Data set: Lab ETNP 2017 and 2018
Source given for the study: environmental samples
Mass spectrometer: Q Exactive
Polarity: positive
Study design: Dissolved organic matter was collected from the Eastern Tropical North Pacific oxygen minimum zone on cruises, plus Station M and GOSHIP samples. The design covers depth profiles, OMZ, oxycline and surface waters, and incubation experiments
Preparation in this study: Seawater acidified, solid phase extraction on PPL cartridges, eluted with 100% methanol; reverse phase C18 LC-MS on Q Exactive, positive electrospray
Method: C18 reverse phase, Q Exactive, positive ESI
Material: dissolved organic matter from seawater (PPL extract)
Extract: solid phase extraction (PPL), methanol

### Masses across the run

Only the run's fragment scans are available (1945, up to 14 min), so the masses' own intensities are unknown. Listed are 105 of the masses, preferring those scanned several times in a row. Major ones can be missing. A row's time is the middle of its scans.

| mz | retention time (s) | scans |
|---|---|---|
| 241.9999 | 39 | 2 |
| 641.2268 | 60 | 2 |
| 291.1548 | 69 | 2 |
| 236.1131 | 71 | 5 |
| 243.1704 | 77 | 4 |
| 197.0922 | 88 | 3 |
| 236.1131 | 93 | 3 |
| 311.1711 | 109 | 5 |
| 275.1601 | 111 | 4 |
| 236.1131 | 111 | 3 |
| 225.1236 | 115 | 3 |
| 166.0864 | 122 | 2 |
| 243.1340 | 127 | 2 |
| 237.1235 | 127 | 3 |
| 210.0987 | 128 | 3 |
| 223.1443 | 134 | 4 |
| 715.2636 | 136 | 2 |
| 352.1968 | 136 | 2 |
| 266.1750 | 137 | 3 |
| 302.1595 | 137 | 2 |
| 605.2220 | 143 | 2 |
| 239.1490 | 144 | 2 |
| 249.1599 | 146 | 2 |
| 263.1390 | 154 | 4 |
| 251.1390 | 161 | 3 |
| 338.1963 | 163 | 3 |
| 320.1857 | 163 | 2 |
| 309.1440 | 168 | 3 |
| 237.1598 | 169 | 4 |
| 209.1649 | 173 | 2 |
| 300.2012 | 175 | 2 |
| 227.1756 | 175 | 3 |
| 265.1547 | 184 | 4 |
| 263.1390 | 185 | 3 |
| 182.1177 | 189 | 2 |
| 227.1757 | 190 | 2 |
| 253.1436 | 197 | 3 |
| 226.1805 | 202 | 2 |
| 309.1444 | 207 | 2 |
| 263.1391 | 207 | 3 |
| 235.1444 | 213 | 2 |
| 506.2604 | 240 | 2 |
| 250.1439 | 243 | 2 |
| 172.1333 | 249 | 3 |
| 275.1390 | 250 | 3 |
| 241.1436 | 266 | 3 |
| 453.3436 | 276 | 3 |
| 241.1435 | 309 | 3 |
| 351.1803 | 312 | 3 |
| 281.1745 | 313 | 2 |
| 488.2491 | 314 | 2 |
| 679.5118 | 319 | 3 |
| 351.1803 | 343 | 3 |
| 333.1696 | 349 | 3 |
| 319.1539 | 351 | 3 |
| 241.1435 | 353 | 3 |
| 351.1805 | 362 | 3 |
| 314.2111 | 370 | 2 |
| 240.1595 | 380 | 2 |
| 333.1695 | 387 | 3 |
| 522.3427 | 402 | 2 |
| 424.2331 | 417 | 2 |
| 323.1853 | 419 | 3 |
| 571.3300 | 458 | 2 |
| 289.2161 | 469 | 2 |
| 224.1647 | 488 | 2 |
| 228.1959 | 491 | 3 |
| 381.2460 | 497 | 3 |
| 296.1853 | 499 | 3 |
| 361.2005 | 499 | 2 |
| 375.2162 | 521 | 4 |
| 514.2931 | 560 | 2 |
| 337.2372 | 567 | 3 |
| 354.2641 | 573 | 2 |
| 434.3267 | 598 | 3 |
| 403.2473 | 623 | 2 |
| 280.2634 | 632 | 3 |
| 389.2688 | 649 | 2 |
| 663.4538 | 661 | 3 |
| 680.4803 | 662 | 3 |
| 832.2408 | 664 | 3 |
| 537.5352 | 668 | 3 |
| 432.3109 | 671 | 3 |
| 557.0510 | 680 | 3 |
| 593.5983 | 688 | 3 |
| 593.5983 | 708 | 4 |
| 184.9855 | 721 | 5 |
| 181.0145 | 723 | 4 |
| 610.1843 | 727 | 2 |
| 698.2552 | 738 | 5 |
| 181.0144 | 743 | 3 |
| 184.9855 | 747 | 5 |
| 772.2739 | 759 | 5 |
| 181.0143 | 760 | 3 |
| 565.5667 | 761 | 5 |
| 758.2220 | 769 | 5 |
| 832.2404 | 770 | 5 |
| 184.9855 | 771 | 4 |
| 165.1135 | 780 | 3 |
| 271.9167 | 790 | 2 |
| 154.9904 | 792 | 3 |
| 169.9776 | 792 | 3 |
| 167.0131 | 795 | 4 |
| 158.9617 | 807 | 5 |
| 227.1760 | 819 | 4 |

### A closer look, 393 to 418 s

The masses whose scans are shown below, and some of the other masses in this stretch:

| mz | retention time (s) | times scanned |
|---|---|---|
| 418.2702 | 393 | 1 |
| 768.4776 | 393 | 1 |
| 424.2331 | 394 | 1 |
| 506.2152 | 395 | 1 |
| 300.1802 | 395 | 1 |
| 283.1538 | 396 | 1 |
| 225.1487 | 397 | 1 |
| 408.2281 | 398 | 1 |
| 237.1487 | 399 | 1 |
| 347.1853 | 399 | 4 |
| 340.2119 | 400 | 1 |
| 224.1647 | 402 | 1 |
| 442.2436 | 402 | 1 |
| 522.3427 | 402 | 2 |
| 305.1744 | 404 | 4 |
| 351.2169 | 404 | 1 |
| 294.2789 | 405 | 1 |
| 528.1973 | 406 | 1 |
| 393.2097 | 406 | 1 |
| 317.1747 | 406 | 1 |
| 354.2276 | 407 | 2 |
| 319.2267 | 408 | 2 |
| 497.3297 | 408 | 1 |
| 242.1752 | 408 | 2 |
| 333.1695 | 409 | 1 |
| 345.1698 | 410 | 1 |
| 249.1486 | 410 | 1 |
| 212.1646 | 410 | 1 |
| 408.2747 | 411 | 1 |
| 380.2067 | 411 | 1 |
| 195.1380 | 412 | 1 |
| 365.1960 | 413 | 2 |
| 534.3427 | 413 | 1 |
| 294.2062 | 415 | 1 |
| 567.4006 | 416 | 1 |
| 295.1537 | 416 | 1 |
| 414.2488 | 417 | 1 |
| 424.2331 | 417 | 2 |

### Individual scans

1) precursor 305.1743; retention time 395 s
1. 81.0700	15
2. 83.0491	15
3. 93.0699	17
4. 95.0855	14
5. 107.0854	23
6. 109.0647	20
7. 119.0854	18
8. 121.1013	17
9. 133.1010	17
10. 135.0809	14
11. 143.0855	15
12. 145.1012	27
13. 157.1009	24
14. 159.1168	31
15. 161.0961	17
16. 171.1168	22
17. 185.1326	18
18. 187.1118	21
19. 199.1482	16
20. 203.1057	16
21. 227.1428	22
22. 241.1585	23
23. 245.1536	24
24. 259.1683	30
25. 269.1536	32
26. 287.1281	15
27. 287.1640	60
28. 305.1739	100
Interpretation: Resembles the [M+H]+ spectrum of parthenolide (C=C1C(=O)OC2C1CCC(C)=CCCC1(C)OC21, m/z 249.1485); the precursor differs by +C3H4O. That gives C18H24O4 ([M+H]+). The link is tentative.
Peak formulas, by exact mass: 305.1739 C18H25O4+ precursor; 287.1640 C18H23O3+ (H2O lost); 269.1536 C18H21O2+ (2 H2O lost); 259.1683 C17H23O2+ (CH2O2 lost); 245.1536 C16H21O2+ (C2H4O2 lost); 241.1585 C17H21O+ (CH2O2 + H2O lost); 227.1428 C16H19O+ (C2H6O3 lost); 203.1057 C13H15O2+; 187.1118 C13H15O+; 185.1326 C14H17+; 171.1168 C13H15+; 161.0961 C11H13O+; 157.1009 C12H13+; 143.0855 C11H11+; 135.0809 C9H11O+; 119.0854 C9H11+; 109.0647 C7H9O+; 107.0854 C8H11+; 95.0855 C7H11+; 93.0699 C7H9+; 81.0700 C6H9+

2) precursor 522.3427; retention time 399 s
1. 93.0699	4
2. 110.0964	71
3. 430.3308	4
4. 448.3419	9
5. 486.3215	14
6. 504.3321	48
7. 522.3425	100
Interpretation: Ion formula C29H48NO7+; adduct and structure open.
Peak formulas, by exact mass: 522.3425 C29H48NO7+ precursor; 504.3321 C29H46NO6+ (H2O lost); 486.3215 C29H44NO5+ (2 H2O lost); 448.3419 C27H46NO4+ (C2H2O3 lost); 430.3308 C27H44NO3+ (C2H4O4 lost); 110.0964 C7H12N+; 93.0699 C7H9+

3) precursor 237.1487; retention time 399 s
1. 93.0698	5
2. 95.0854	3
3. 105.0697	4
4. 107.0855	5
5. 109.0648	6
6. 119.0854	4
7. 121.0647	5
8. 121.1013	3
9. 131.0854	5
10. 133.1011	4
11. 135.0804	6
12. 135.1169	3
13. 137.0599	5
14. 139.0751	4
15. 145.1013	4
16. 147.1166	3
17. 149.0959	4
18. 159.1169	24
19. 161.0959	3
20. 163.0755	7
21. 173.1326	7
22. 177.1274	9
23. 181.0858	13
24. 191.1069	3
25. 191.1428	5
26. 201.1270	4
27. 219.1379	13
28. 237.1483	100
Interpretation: Likely formula C14H20O3 ([M+H]+, ion C14H21O3+).
Peak formulas, by exact mass: 237.1483 C14H21O3+ precursor; 219.1379 C14H19O2+ (H2O lost); 201.1270 C14H17O+ (2 H2O lost); 191.1428 C13H19O+ (CH2O2 lost); 191.1069 C12H15O2+ (C2H6O lost); 181.0858 C10H13O3+ (C4H8 lost); 177.1274 C12H17O+ (C2H4O2 lost); 173.1326 C13H17+ (CH2O2 + H2O lost); 163.0755 C10H11O2+ (C4H10O lost); 161.0959 C11H13O+ (C3H8O2 lost); 149.0959 C10H13O+ (C4H8O2 lost); 147.1166 C11H15+ (C3H6O3 lost); 139.0751 C8H11O2+ (C6H10O lost); 137.0599 C8H9O2+; 135.1169 C10H15+; 135.0804 C9H11O+; 131.0854 C10H11+; 121.0647 C8H9O+; 119.0854 C9H11+; 109.0648 C7H9O+; 107.0855 C8H11+; 105.0697 C8H9+; 95.0854 C7H11+; 93.0698 C7H9+

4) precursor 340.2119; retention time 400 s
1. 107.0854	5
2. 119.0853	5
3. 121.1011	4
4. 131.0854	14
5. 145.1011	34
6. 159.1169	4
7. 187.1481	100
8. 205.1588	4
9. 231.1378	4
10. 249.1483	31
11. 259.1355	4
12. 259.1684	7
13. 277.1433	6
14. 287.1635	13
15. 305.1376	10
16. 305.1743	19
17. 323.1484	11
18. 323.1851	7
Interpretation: Ion formula C18H30NO5+; adduct and structure open.
Peak formulas, by exact mass: 323.1851 C18H27O5+ (NH3 lost); 305.1743 C18H25O4+ (H2O + NH3 lost); 287.1635 C18H23O3+ (2 H2O + NH3 lost); 277.1433 C16H21O4+; 259.1684 C17H23O2+; 249.1483 C15H21O3+ (C3H9NO2 lost); 231.1378 C15H19O2+; 205.1588 C14H21O+; 187.1481 C14H19+; 131.0854 C10H11+; 119.0853 C9H11+; 107.0854 C8H11+

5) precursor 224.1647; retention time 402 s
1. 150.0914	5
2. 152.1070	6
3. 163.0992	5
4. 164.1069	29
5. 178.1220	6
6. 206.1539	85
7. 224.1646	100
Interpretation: Ion formula C13H22NO2+; adduct and structure open.
Peak formulas, by exact mass: 224.1646 C13H22NO2+ precursor; 206.1539 C13H20NO+ (H2O lost); 178.1220 C11H16NO+ (C2H6O lost); 164.1069 C10H14NO+ (C3H8O lost); 152.1070 C9H14NO+ (C4H8O lost); 150.0914 C9H12NO+ (C4H10O lost)

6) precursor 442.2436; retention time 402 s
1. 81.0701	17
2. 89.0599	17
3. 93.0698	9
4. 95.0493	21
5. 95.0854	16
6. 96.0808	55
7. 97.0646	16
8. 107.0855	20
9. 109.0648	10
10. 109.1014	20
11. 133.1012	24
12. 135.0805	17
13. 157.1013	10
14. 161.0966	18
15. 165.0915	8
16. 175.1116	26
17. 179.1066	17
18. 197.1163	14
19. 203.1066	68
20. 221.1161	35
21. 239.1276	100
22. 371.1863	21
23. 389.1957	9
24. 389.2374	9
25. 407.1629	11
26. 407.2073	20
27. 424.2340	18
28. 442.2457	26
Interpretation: Ion formula probably C22H36NO8+.
Peak formulas, by exact mass: 442.2457 C22H36NO8+ precursor; 424.2340 C22H34NO7+ (H2O lost); 407.2073 C22H31O7+ (H2O + NH3 lost); 389.1957 C22H29O6+ (2 H2O + NH3 lost); 371.1863 C22H27O5+; 239.1276 C13H19O4+; 203.1066 C13H15O2+; 197.1163 C11H17O3+; 179.1066 C11H15O2+; 175.1116 C12H15O+; 165.0915 C10H13O2+; 161.0966 C11H13O+; 157.1013 C12H13+; 135.0805 C9H11O+; 109.1014 C8H13+; 109.0648 C7H9O+; 107.0855 C8H11+; 97.0646 C6H9O+; 95.0854 C7H11+; 95.0493 C6H7O+; 93.0698 C7H9+; 89.0599 C4H9O2+; 81.0701 C6H9+

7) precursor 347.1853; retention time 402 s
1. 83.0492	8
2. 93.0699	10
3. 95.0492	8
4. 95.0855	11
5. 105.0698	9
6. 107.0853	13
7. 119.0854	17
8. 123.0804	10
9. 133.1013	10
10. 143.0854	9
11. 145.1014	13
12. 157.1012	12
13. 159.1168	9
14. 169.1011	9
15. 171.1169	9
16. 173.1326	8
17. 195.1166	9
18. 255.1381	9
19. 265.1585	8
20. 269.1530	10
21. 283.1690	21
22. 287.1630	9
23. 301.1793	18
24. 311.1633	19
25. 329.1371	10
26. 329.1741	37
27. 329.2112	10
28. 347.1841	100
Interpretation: Ion formula C20H27O5+; adduct and structure open.
Peak formulas, by exact mass: 347.1841 C20H27O5+ precursor; 329.1741 C20H25O4+ (H2O lost); 311.1633 C20H23O3+ (2 H2O lost); 301.1793 C19H25O3+ (CH2O2 lost); 287.1630 C18H23O3+ (C2H4O2 lost); 283.1690 C19H23O2+ (CH2O2 + H2O lost); 269.1530 C18H21O2+ (C2H6O3 lost); 265.1585 C19H21O+; 255.1381 C17H19O2+ (C3H8O3 lost); 195.1166 C15H15+; 173.1326 C13H17+; 171.1169 C13H15+; 169.1011 C13H13+; 157.1012 C12H13+; 143.0854 C11H11+; 123.0804 C8H11O+; 119.0854 C9H11+; 107.0853 C8H11+; 105.0698 C8H9+; 95.0855 C7H11+; 95.0492 C6H7O+; 93.0699 C7H9+; 83.0492 C5H7O+

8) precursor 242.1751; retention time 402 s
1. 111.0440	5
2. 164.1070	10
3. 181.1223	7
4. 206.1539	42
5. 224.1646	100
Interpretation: Likely formula C13H23NO3 ([M+H]+, ion C13H24NO3+).
Peak formulas, by exact mass: 224.1646 C13H22NO2+ (H2O lost); 206.1539 C13H20NO+ (2 H2O lost); 181.1223 C11H17O2+ (C2H7NO lost); 164.1070 C10H14NO+; 111.0440 C6H7O2+

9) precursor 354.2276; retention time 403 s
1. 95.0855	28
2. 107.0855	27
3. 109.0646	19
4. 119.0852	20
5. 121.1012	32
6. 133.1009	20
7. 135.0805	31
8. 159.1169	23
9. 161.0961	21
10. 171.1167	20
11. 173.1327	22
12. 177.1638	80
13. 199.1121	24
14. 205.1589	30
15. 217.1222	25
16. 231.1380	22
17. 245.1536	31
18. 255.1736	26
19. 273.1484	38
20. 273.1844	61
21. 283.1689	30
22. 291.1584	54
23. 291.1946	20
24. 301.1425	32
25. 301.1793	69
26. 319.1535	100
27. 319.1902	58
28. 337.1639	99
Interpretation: Likely formula C19H28O5 ([M+NH4]+, ion C19H32NO5+).
Peak formulas, by exact mass: 319.1902 C19H27O4+ (H2O + NH3 lost); 301.1793 C19H25O3+ (2 H2O + NH3 lost); 291.1946 C18H27O3+ (CH5NO2 lost); 291.1584 C17H23O4+; 283.1689 C19H23O2+; 273.1844 C18H25O2+; 273.1484 C17H21O3+; 255.1736 C18H23O+; 245.1536 C16H21O2+; 205.1589 C14H21O+; 177.1638 C13H21+; 173.1327 C13H17+; 171.1167 C13H15+; 161.0961 C11H13O+; 135.0805 C9H11O+; 119.0852 C9H11+; 109.0646 C7H9O+; 107.0855 C8H11+; 95.0855 C7H11+

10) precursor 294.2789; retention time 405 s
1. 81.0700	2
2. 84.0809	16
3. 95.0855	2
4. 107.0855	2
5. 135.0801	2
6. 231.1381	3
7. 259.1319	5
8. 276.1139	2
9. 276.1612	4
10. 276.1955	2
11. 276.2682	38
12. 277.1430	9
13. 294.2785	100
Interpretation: Likely formula C19H35NO ([M+H]+, ion C19H36NO+).
Peak formulas, by exact mass: 294.2785 C19H36NO+ precursor; 276.2682 C19H34N+ (H2O lost); 135.0801 C9H11O+; 107.0855 C8H11+; 95.0855 C7H11+; 84.0809 C5H10N+; 81.0700 C6H9+

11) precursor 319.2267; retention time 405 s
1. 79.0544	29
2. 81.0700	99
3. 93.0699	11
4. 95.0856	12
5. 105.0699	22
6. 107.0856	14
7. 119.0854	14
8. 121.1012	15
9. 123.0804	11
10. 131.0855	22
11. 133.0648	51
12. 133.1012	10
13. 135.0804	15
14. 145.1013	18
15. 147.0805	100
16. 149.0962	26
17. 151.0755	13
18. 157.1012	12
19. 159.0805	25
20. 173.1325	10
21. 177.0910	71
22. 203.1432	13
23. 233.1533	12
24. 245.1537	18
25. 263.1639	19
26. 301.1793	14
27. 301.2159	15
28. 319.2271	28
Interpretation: Ion formula C20H31O3+; adduct and structure open.
Peak formulas, by exact mass: 319.2271 C20H31O3+ precursor; 301.2159 C20H29O2+ (H2O lost); 263.1639 C16H23O3+ (C4H8 lost); 245.1537 C16H21O2+ (C4H10O lost); 233.1533 C15H21O2+ (C5H10O lost); 203.1432 C14H19O+; 177.0910 C11H13O2+; 173.1325 C13H17+; 159.0805 C11H11O+; 157.1012 C12H13+; 151.0755 C9H11O2+; 149.0962 C10H13O+; 147.0805 C10H11O+; 135.0804 C9H11O+; 133.0648 C9H9O+; 131.0855 C10H11+; 123.0804 C8H11O+; 119.0854 C9H11+; 107.0856 C8H11+; 105.0699 C8H9+; 95.0856 C7H11+; 93.0699 C7H9+; 81.0700 C6H9+; 79.0544 C6H7+

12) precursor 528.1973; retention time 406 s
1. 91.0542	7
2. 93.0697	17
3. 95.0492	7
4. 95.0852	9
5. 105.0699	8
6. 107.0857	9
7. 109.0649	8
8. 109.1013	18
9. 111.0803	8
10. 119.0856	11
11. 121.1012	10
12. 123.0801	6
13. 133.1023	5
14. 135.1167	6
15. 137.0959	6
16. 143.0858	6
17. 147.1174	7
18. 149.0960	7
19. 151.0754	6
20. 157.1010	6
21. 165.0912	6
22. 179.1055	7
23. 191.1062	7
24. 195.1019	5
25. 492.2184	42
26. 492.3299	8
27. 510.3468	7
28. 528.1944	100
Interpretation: By mass alone: 157.1010 C12H13+, 149.0960 C10H13O+, 147.1174 C11H15+, 143.0858 C11H11+, 137.0959 C9H13O+, 135.1167 C10H15+, 119.0856 C9H11+, 111.0803 C7H11O+, 109.1013 C8H13+, 109.0649 C7H9O+, 107.0857 C8H11+, 105.0699 C8H9+, 95.0852 C7H11+, 95.0492 C6H7O+, 93.0697 C7H9+, 91.0542 C7H7+. Often a marker: 91.0542 (benzyl or tropylium); isomers are possible.

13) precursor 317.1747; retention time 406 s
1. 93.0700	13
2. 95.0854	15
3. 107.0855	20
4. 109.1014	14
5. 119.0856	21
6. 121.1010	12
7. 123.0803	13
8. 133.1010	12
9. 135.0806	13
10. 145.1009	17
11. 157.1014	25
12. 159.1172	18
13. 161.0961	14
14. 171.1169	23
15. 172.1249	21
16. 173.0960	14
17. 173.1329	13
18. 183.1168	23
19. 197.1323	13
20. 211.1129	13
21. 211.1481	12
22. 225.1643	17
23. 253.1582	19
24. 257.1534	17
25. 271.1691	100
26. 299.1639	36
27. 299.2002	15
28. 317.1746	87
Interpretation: Likely formula C19H24O4 ([M+H]+, ion C19H25O4+).
Peak formulas, by exact mass: 317.1746 C19H25O4+ precursor; 299.1639 C19H23O3+ (H2O lost); 271.1691 C18H23O2+ (CH2O2 lost); 257.1534 C17H21O2+ (C2H4O2 lost); 253.1582 C18H21O+ (CH2O2 + H2O lost); 225.1643 C17H21+ (C2H4O4 lost); 211.1481 C16H19+; 197.1323 C15H17+; 183.1168 C14H15+; 173.1329 C13H17+; 173.0960 C12H13O+; 172.1249 C13H16+•; 171.1169 C13H15+; 161.0961 C11H13O+; 157.1014 C12H13+; 135.0806 C9H11O+; 123.0803 C8H11O+; 119.0856 C9H11+; 109.1014 C8H13+; 107.0855 C8H11+; 95.0854 C7H11+; 93.0700 C7H9+

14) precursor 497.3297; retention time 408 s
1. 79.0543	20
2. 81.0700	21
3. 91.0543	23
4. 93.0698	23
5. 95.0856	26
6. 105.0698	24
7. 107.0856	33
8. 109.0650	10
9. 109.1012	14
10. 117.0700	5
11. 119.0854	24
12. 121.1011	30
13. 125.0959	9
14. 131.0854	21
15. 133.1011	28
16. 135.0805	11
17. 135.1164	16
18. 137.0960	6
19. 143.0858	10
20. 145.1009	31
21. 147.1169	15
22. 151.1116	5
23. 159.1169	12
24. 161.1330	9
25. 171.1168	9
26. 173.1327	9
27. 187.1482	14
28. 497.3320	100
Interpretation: Candidate ion formulas, none certain: C28H49O5S+, score 0.54. Under C28H49O5S+: assigned product ions: 187.1482 C14H19+, 173.1327 C13H17+, 171.1168 C13H15+, 161.1330 C12H17+, 151.1116 C10H15O+, 147.1169 C11H15+, 143.0858 C11H11+, 137.0960 C9H13O+, 135.1164 C10H15+, 135.0805 C9H11O+, 131.0854 C10H11+, 125.0959 C8H13O+, 119.0854 C9H11+, 117.0700 C9H9+, 109.1012 C8H13+, 109.0650 C7H9O+, 107.0856 C8H11+, 105.0698 C8H9+, 95.0856 C7H11+, 93.0698 C7H9+, 91.0543 C7H7+, 81.0700 C6H9+, 79.0543 C6H7+.

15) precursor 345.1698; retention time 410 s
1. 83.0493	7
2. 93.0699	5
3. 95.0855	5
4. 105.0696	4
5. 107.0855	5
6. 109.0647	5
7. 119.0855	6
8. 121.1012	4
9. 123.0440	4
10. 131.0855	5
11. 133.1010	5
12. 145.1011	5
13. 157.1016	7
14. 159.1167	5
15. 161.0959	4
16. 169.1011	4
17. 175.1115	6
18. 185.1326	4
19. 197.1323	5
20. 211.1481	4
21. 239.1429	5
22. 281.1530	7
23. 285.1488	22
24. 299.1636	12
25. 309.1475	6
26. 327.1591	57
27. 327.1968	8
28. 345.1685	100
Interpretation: Ion formula C20H25O5+; adduct and structure open.
Peak formulas, by exact mass: 345.1685 C20H25O5+ precursor; 327.1591 C20H23O4+ (H2O lost); 309.1475 C20H21O3+ (2 H2O lost); 299.1636 C19H23O3+ (CH2O2 lost); 285.1488 C18H21O3+ (C2H4O2 lost); 281.1530 C19H21O2+ (CH2O2 + H2O lost); 239.1429 C17H19O+; 211.1481 C16H19+; 197.1323 C15H17+; 185.1326 C14H17+; 175.1115 C12H15O+; 169.1011 C13H13+; 161.0959 C11H13O+; 157.1016 C12H13+; 131.0855 C10H11+; 123.0440 C7H7O2+; 119.0855 C9H11+; 109.0647 C7H9O+; 107.0855 C8H11+; 105.0696 C8H9+; 95.0855 C7H11+; 93.0699 C7H9+; 83.0493 C5H7O+

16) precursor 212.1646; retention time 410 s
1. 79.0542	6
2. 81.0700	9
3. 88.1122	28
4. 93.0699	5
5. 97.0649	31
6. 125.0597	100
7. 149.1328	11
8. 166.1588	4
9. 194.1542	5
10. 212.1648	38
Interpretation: Ion formula C12H22NO2+; adduct and structure open.
Peak formulas, by exact mass: 212.1648 C12H22NO2+ precursor; 194.1542 C12H20NO+ (H2O lost); 166.1588 C11H20N+ (CH2O2 lost); 149.1328 C11H17+ (CH5NO2 lost); 125.0597 C7H9O2+ (C5H13N lost); 97.0649 C6H9O+; 93.0699 C7H9+; 88.1122 C5H14N+; 81.0700 C6H9+; 79.0542 C6H7+

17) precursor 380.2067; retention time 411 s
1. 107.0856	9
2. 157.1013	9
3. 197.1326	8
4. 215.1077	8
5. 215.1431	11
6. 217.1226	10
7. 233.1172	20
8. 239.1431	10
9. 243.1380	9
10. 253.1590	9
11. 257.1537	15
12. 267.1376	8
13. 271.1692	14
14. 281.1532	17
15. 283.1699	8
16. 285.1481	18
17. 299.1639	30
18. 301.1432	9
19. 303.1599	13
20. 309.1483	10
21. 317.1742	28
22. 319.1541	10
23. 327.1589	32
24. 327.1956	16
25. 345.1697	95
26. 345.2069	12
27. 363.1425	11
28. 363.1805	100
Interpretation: Likely formula C20H26O6 ([M+NH4]+, ion C20H30NO6+).
Peak formulas, by exact mass: 363.1805 C20H27O6+ (NH3 lost); 345.1697 C20H25O5+ (H2O + NH3 lost); 327.1589 C20H23O4+ (2 H2O + NH3 lost); 319.1541 C18H23O5+ (C2H7NO lost); 317.1742 C19H25O4+ (CH5NO2 lost); 309.1483 C20H21O3+; 303.1599 C18H23O4+ (C2H7NO2 lost); 301.1432 C18H21O4+; 299.1639 C19H23O3+; 285.1481 C18H21O3+; 283.1699 C19H23O2+; 281.1532 C19H21O2+; 271.1692 C18H23O2+; 267.1376 C18H19O2+; 257.1537 C17H21O2+; 253.1590 C18H21O+; 243.1380 C16H19O2+; 239.1431 C17H19O+; 233.1172 C14H17O3+; 217.1226 C14H17O2+; 215.1431 C15H19O+; 197.1326 C15H17+; 157.1013 C12H13+; 107.0856 C8H11+

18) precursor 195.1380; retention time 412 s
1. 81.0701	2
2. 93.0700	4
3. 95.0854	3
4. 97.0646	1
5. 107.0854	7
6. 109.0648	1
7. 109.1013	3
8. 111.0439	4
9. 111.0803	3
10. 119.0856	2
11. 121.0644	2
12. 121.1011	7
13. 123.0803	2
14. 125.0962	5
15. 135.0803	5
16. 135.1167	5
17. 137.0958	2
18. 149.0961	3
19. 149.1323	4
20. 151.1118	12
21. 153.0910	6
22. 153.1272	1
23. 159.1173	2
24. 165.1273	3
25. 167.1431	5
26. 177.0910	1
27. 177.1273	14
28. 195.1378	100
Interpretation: Ion formula C12H19O2+; adduct and structure open.
Peak formulas, by exact mass: 195.1378 C12H19O2+ precursor; 177.1273 C12H17O+ (H2O lost); 167.1431 C11H19O+ (CO lost); 165.1273 C11H17O+ (CH2O lost); 153.1272 C10H17O+ (C2H2O lost); 153.0910 C9H13O2+ (C3H6 lost); 151.1118 C10H15O+ (C2H4O lost); 149.1323 C11H17+ (CH2O2 lost); 149.0961 C10H13O+ (C2H6O lost); 137.0958 C9H13O+ (C3H6O lost); 135.1167 C10H15+ (C2H4O2 lost); 135.0803 C9H11O+ (C3H8O lost); 125.0962 C8H13O+ (C4H6O lost); 123.0803 C8H11O+ (C4H8O lost); 121.0644 C8H9O+ (C4H10O lost); 119.0856 C9H11+ (C3H8O2 lost); 111.0803 C7H11O+ (C5H8O lost); 111.0439 C6H7O2+ (C6H12 lost); 109.1013 C8H13+ (C4H6O2 lost); 109.0648 C7H9O+ (C5H10O lost); 107.0854 C8H11+ (C4H8O2 lost); 97.0646 C6H9O+ (C6H10O lost); 95.0854 C7H11+; 93.0700 C7H9+; 81.0701 C6H9+

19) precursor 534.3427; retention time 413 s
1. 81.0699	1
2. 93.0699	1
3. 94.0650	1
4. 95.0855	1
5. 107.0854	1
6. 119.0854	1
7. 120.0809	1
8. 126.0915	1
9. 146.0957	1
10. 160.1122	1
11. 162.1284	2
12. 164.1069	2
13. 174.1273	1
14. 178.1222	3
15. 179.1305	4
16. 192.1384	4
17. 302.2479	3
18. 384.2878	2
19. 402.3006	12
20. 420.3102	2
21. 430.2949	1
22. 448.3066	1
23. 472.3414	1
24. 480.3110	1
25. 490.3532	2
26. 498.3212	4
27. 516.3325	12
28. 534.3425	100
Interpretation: Ion formula C30H48NO7+; adduct and structure open.
Peak formulas, by exact mass: 534.3425 C30H48NO7+ precursor; 516.3325 C30H46NO6+ (H2O lost); 498.3212 C30H44NO5+ (2 H2O lost); 490.3532 C29H48NO5+ (CO2 lost); 480.3110 C30H42NO4+ (3 H2O lost); 472.3414 C29H46NO4+ (CH2O3 lost); 448.3066 C26H42NO5+ (C4H6O2 lost); 430.2949 C26H40NO4+; 420.3102 C25H42NO4+; 402.3006 C25H40NO3+; 302.2479 C20H32NO+; 192.1384 C12H18NO+; 179.1305 C11H17NO+•; 178.1222 C11H16NO+; 174.1273 C12H16N+; 164.1069 C10H14NO+; 162.1284 C11H16N+; 160.1122 C11H14N+; 146.0957 C10H12N+; 126.0915 C7H12NO+; 120.0809 C8H10N+; 119.0854 C9H11+; 107.0854 C8H11+; 95.0855 C7H11+; 94.0650 C6H8N+; 93.0699 C7H9+; 81.0699 C6H9+

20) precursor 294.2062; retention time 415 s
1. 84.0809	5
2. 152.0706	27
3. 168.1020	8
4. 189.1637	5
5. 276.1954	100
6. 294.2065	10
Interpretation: Ion formula C17H28NO3+; adduct and structure open.
Peak formulas, by exact mass: 294.2065 C17H28NO3+ precursor; 276.1954 C17H26NO2+ (H2O lost); 189.1637 C14H21+; 168.1020 C9H14NO2+; 152.0706 C8H10NO2+; 84.0809 C5H10N+

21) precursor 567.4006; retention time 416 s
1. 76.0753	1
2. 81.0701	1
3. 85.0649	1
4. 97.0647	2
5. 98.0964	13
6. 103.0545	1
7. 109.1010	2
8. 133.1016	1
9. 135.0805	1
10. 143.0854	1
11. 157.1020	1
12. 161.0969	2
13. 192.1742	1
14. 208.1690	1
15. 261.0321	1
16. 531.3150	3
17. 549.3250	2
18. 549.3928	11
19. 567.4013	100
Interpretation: By mass alone: 143.0854 C11H11+, 135.0805 C9H11O+, 109.1010 C8H13+, 103.0545 C8H7+, 98.0964 C6H12N+, 97.0647 C6H9O+, 85.0649 C5H9O+, 81.0701 C6H9+, 76.0753 C3H10NO+.

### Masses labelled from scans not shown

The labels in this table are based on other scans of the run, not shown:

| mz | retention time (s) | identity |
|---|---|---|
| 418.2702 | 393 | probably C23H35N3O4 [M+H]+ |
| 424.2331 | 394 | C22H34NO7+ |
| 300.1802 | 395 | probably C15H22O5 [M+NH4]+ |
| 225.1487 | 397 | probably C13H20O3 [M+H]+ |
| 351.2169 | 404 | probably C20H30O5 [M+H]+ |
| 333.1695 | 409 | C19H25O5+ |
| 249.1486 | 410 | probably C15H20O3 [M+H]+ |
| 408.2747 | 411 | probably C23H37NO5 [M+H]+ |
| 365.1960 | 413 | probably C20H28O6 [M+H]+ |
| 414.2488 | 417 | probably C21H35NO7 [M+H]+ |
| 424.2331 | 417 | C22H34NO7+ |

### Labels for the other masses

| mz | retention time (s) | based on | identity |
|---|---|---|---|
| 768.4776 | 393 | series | probably an ethoxylated polymer, in a series with steps of C2H4O |
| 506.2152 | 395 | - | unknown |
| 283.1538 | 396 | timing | probably [M+H]+ of the molecule that gives 300.1802 (C15H22O5) |
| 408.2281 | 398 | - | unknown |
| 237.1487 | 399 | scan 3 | probably C14H20O3 [M+H]+ |
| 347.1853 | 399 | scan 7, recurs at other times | C20H27O5+ (perhaps background, or a peak's tail) |
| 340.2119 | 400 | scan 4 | C18H30NO5+ |
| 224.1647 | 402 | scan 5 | C13H22NO2+ |
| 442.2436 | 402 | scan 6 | tentatively C22H36NO8+ |
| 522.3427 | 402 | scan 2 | C29H48NO7+ |
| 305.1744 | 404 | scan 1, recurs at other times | probably C18H24O4 [M+H]+ (perhaps background, or a peak's tail) |
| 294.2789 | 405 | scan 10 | probably C19H35NO [M+H]+ |
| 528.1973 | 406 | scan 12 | unknown |
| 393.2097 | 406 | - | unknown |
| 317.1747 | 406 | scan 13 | probably C19H24O4 [M+H]+ |
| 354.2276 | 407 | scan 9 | probably C19H28O5 [M+NH4]+ |
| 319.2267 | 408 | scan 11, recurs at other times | C20H31O3+ (perhaps background, or a peak's tail) |
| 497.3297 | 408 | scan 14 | unknown |
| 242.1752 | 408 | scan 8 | probably C13H23NO3 [M+H]+ |
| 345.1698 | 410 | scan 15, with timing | probably [M+H-H2O]+ of the molecule that gives 380.2067 (C20H26O6) |
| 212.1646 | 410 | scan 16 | C12H22NO2+ |
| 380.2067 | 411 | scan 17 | probably C20H26O6 [M+NH4]+ |
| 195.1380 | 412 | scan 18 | C12H19O2+ |
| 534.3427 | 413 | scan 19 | C30H48NO7+ |
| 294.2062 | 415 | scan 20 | C17H28NO3+ |
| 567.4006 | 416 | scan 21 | unknown |
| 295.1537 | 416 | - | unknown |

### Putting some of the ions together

- At 395 s, 2 masses probably come from one molecule, C15H22O5: 300.1802 [M+NH4]+ and 283.1538 [M+H]+.
- At 411 s, 2 masses probably come from one molecule, C20H26O6: 380.2067 [M+NH4]+ and 345.1698 [M+H-H2O]+.